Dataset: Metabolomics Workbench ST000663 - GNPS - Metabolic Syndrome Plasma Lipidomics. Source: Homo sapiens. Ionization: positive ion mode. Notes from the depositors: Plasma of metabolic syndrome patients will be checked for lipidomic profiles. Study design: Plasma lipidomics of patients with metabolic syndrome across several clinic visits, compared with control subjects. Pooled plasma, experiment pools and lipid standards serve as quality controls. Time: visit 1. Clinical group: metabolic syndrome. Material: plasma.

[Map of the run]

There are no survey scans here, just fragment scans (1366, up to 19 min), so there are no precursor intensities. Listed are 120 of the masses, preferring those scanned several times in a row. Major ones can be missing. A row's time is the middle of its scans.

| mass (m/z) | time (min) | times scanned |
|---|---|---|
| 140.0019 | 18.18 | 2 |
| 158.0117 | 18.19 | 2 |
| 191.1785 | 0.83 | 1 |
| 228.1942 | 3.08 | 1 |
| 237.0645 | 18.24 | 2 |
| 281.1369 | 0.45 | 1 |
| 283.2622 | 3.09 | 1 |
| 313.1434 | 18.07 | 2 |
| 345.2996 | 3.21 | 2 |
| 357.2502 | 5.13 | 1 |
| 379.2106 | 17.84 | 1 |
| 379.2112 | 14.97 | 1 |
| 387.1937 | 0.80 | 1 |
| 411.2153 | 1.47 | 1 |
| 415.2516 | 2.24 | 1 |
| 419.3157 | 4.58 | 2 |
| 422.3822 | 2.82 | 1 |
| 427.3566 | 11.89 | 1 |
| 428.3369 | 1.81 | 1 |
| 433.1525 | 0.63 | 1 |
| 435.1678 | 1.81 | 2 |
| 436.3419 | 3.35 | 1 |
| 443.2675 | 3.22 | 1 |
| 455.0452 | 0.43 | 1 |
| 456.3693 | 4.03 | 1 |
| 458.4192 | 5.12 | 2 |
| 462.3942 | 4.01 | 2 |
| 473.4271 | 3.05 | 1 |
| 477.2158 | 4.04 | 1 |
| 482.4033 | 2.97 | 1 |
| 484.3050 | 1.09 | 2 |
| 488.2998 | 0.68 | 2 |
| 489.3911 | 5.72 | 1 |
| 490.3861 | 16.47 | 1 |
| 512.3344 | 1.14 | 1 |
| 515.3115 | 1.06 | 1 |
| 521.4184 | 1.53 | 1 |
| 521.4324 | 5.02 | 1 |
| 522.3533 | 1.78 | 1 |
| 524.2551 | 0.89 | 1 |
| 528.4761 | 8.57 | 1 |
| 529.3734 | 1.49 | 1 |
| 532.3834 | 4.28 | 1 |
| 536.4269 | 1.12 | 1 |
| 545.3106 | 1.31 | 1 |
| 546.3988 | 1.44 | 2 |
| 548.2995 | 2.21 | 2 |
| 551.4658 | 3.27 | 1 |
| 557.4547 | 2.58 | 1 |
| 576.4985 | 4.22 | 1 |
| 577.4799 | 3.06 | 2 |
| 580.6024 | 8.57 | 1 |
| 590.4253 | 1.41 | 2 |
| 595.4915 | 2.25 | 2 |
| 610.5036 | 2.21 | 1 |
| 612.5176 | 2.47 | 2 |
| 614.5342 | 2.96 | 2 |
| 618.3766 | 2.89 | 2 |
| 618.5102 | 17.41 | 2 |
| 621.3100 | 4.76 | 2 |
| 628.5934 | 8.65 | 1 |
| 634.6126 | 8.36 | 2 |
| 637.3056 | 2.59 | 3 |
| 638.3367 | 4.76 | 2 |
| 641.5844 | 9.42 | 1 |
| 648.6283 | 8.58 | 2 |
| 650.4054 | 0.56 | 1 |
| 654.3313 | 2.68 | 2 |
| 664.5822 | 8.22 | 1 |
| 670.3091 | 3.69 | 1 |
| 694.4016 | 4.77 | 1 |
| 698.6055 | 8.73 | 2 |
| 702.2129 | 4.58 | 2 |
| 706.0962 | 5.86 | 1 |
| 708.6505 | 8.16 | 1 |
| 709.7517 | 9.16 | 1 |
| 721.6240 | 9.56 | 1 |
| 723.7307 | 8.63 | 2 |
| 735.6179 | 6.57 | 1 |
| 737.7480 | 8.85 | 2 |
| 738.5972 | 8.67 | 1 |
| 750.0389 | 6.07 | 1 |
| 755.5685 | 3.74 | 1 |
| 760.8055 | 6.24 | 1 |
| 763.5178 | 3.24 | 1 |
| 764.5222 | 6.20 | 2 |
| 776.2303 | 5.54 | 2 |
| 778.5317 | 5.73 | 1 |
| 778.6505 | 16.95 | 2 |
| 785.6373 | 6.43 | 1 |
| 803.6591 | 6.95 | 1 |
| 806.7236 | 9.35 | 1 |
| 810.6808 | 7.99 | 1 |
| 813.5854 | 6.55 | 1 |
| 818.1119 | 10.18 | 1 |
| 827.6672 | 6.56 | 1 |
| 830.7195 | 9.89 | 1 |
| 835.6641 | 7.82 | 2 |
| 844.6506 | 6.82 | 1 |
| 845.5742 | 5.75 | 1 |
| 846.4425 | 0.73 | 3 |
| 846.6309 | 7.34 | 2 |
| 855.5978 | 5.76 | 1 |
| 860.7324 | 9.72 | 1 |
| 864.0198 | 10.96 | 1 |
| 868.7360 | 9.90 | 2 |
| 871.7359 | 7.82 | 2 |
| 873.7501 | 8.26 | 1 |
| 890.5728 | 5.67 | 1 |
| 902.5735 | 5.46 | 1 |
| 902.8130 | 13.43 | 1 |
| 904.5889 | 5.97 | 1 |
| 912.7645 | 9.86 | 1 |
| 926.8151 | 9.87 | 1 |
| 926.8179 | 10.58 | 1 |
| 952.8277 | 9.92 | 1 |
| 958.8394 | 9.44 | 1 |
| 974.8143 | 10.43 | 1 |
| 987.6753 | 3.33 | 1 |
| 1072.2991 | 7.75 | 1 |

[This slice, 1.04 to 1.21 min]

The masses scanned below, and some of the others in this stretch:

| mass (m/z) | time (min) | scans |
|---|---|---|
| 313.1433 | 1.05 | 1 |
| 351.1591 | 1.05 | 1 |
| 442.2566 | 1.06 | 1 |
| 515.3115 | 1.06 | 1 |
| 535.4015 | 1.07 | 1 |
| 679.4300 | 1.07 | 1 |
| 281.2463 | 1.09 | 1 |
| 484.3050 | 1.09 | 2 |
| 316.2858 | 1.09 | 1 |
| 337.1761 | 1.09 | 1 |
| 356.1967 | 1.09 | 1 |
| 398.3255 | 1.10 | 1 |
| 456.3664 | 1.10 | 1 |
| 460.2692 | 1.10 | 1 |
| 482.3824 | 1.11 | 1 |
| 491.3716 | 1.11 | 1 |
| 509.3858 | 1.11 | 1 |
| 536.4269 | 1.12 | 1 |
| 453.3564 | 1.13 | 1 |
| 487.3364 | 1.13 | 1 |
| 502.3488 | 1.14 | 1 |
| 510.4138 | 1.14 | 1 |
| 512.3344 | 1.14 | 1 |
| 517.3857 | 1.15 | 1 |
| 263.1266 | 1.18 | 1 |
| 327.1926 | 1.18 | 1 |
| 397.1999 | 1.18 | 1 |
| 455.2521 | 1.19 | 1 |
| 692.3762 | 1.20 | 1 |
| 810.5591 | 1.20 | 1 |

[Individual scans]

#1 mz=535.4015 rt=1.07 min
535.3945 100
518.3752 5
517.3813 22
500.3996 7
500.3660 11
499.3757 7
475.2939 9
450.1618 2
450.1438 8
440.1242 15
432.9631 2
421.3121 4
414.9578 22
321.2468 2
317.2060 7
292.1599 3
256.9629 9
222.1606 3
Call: Losses from the precursor: NH3 to 518.3752, H2O + NH3 to 500.3660.

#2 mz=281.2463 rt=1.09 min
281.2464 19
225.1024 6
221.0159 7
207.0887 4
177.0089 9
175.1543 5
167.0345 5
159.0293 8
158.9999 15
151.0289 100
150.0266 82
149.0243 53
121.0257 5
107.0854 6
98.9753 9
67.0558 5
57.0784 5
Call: Ion formula probably C18H33O2+. A better scan would help confirm this. Much of the strong signal is not assigned to this ion.

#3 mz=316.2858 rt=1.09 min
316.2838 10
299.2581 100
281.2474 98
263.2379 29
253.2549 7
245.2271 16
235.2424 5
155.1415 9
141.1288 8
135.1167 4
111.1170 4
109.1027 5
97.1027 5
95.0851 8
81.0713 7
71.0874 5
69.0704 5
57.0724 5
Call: Ion formula probably C18H38NO3+. Confidence 0.80.
Fragment ions: 69.0704: C5H9+; 95.0851: C7H11+; 111.1170: C8H15+; 135.1167: C10H15+; 235.2424: C17H31+; 245.2271: C18H29+; 263.2379: C18H31O+ (2 H2O + NH3 lost); 281.2474: C18H33O2+ (H2O + NH3 lost); 299.2581: C18H35O3+ (NH3 lost); 316.2838: C18H38NO3+ (precursor)

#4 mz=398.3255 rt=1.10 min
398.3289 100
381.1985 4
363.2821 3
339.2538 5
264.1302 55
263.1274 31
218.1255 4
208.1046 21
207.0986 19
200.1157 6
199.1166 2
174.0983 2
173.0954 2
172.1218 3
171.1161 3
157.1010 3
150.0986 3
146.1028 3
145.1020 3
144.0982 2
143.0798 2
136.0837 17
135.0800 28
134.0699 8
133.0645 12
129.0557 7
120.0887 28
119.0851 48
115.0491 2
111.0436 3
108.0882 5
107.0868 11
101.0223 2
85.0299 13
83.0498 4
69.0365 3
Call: Ion formula probably C23H44NO4+.

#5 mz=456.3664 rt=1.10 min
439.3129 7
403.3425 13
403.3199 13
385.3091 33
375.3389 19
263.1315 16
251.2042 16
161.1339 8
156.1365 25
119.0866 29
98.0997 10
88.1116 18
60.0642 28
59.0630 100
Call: Low-mass fragments fit 119.0866 C9H11+, 88.1116 C5H14N+.

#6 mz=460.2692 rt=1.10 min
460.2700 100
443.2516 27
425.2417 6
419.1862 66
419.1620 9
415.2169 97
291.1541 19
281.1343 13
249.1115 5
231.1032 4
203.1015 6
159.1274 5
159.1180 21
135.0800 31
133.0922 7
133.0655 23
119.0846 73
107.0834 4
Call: Ion formula probably C26H38NO6+. A better scan would help confirm this.

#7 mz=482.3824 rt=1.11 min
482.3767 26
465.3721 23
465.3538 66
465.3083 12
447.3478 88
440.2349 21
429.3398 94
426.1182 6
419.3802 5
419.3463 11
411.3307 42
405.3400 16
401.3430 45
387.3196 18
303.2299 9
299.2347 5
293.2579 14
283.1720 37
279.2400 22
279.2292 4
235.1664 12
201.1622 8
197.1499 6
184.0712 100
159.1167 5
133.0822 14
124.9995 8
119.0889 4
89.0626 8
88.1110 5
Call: Losses from the precursor: H2O + NH3 to 447.3478. Low-mass fragments fit 159.1167 C12H15+.

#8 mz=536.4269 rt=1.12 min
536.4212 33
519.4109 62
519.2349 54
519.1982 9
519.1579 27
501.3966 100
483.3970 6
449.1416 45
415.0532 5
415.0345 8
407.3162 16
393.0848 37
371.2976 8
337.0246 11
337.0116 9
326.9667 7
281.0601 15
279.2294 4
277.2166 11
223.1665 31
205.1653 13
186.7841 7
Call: Ion formula probably C32H58NO5+. A better scan would help confirm this. Much of the strong signal is not assigned to this ion.

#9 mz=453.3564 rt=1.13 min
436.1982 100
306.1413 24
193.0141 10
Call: Ion formula probably C27H49O5+.

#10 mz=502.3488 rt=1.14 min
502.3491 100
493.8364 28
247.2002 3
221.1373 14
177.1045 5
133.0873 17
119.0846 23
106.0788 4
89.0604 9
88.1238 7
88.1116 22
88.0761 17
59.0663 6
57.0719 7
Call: Low-mass fragments fit 89.0604 C4H9O2+, 88.1116 C5H14N+, 88.0761 C4H10NO+. Possible markers: 89.0604 (polyethylene glycol unit).

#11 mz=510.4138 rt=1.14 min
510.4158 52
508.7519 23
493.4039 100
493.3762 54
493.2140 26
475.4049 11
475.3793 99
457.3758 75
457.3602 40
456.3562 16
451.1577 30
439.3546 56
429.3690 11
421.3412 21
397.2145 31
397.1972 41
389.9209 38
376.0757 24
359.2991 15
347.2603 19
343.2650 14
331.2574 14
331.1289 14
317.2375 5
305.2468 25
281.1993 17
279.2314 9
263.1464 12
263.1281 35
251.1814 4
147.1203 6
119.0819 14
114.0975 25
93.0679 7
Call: Ion formula probably C30H56NO5+.

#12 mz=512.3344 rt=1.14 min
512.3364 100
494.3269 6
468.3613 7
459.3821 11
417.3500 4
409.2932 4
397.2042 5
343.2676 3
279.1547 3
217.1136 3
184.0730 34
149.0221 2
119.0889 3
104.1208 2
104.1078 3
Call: Ion formula probably C24H51NO8P+. Confidence 0.77. Likely class: Glycerophospholipids.
Fragment ions: 104.1078: C5H14NO+; 184.0730: C5H15NO4P+; 409.2932: C24H41O5+; 494.3269: C24H49NO7P+ (H2O lost); 512.3364: C24H51NO8P+ (precursor)

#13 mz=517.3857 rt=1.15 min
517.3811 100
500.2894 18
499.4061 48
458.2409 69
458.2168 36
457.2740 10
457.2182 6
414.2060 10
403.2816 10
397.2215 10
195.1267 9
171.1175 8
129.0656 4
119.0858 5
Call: Low-mass fragments fit 171.1175 C13H15+, 129.0656 C5H9N2O2+, 119.0858 C9H11+.

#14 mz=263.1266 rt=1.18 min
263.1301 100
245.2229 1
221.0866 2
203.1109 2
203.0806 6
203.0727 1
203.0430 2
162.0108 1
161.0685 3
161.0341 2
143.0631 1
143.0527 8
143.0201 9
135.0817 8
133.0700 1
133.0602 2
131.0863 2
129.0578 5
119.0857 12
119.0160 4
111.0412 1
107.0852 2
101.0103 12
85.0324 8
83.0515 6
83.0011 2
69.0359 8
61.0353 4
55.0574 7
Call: Losses from the precursor: C5H8O4 to 131.0863. Low-mass fragments fit 131.0863 C10H11+, 119.0857 C9H11+, 107.0852 C8H11+.

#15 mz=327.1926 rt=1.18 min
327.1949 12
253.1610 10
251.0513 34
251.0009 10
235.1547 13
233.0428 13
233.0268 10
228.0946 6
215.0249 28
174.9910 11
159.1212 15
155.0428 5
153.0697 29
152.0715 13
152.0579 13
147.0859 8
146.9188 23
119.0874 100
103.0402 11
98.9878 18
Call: Ion formula probably C21H27O3+. The call may need more than this one scan.

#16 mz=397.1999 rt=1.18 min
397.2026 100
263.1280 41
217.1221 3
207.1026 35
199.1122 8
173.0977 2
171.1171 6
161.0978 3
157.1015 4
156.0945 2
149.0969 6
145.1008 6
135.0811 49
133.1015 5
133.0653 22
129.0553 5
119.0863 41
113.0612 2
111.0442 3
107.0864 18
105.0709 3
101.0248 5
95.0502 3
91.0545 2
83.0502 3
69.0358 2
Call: Ion formula probably C24H29O5+. Confidence 0.58.
Chance of each structure for C24H30O6 [M+H-H2O]+: 0.10 Dimethyldibenzylidene sorbitol, Cc1ccc(C2OC3COC(c4ccc(C)c(C)c4)OC3C(C(O)CO)O2)cc1C; 0.03 Cc1cc(C)cc(C2OC3COC(c4cc(C)cc(C)c4)OC3C(C(O)CO)O2)c1; 0.87 not listed
Fragment ions: 83.0502: C5H7O+; 91.0545: C7H7+; 95.0502: C6H7O+; 105.0709: C8H9+; 107.0864: C8H11+; 111.0442: C6H7O2+; 119.0863: C9H11+; 129.0553: C6H9O3+; 133.0653: C9H9O+; 133.1015: C10H13+; 135.0811: C9H11O+; 145.1008: C11H13+; 149.0969: C10H13O+; 157.1015: C12H13+; 171.1171: C13H15+; 199.1122: C14H15O+; 207.1026: C12H15O3+; 217.1221: C14H17O2+; 263.1280: C15H19O4+; 397.2026: C24H29O5+ (precursor)

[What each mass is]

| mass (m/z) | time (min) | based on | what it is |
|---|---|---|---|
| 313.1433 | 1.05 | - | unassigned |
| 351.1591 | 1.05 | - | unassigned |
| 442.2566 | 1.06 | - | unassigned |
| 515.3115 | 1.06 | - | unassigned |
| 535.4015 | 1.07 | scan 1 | unassigned |
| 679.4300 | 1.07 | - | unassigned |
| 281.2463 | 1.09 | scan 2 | tentatively C18H33O2+ (the spectrum may be mixed) |
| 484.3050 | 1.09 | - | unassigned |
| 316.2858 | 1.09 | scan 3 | tentatively C18H38NO3+ |
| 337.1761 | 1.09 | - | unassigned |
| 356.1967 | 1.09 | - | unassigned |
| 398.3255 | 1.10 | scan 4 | tentatively C23H44NO4+ |
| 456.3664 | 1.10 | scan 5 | unassigned |
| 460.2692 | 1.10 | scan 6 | tentatively C26H38NO6+ |
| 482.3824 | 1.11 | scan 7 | unassigned |
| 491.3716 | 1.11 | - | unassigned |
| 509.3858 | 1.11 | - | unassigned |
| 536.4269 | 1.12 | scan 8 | tentatively C32H58NO5+ (the spectrum may be mixed) |
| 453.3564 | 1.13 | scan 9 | tentatively C27H49O5+ |
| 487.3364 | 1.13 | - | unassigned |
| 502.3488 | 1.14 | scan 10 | unassigned |
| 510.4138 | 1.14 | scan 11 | tentatively C30H56NO5+ |
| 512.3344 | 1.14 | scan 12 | tentatively C24H51NO8P+ |
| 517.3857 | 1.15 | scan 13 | unassigned |
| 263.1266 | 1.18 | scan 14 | unassigned |
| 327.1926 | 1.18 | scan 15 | tentatively C21H27O3+ |
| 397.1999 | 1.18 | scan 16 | tentatively C24H29O5+ |
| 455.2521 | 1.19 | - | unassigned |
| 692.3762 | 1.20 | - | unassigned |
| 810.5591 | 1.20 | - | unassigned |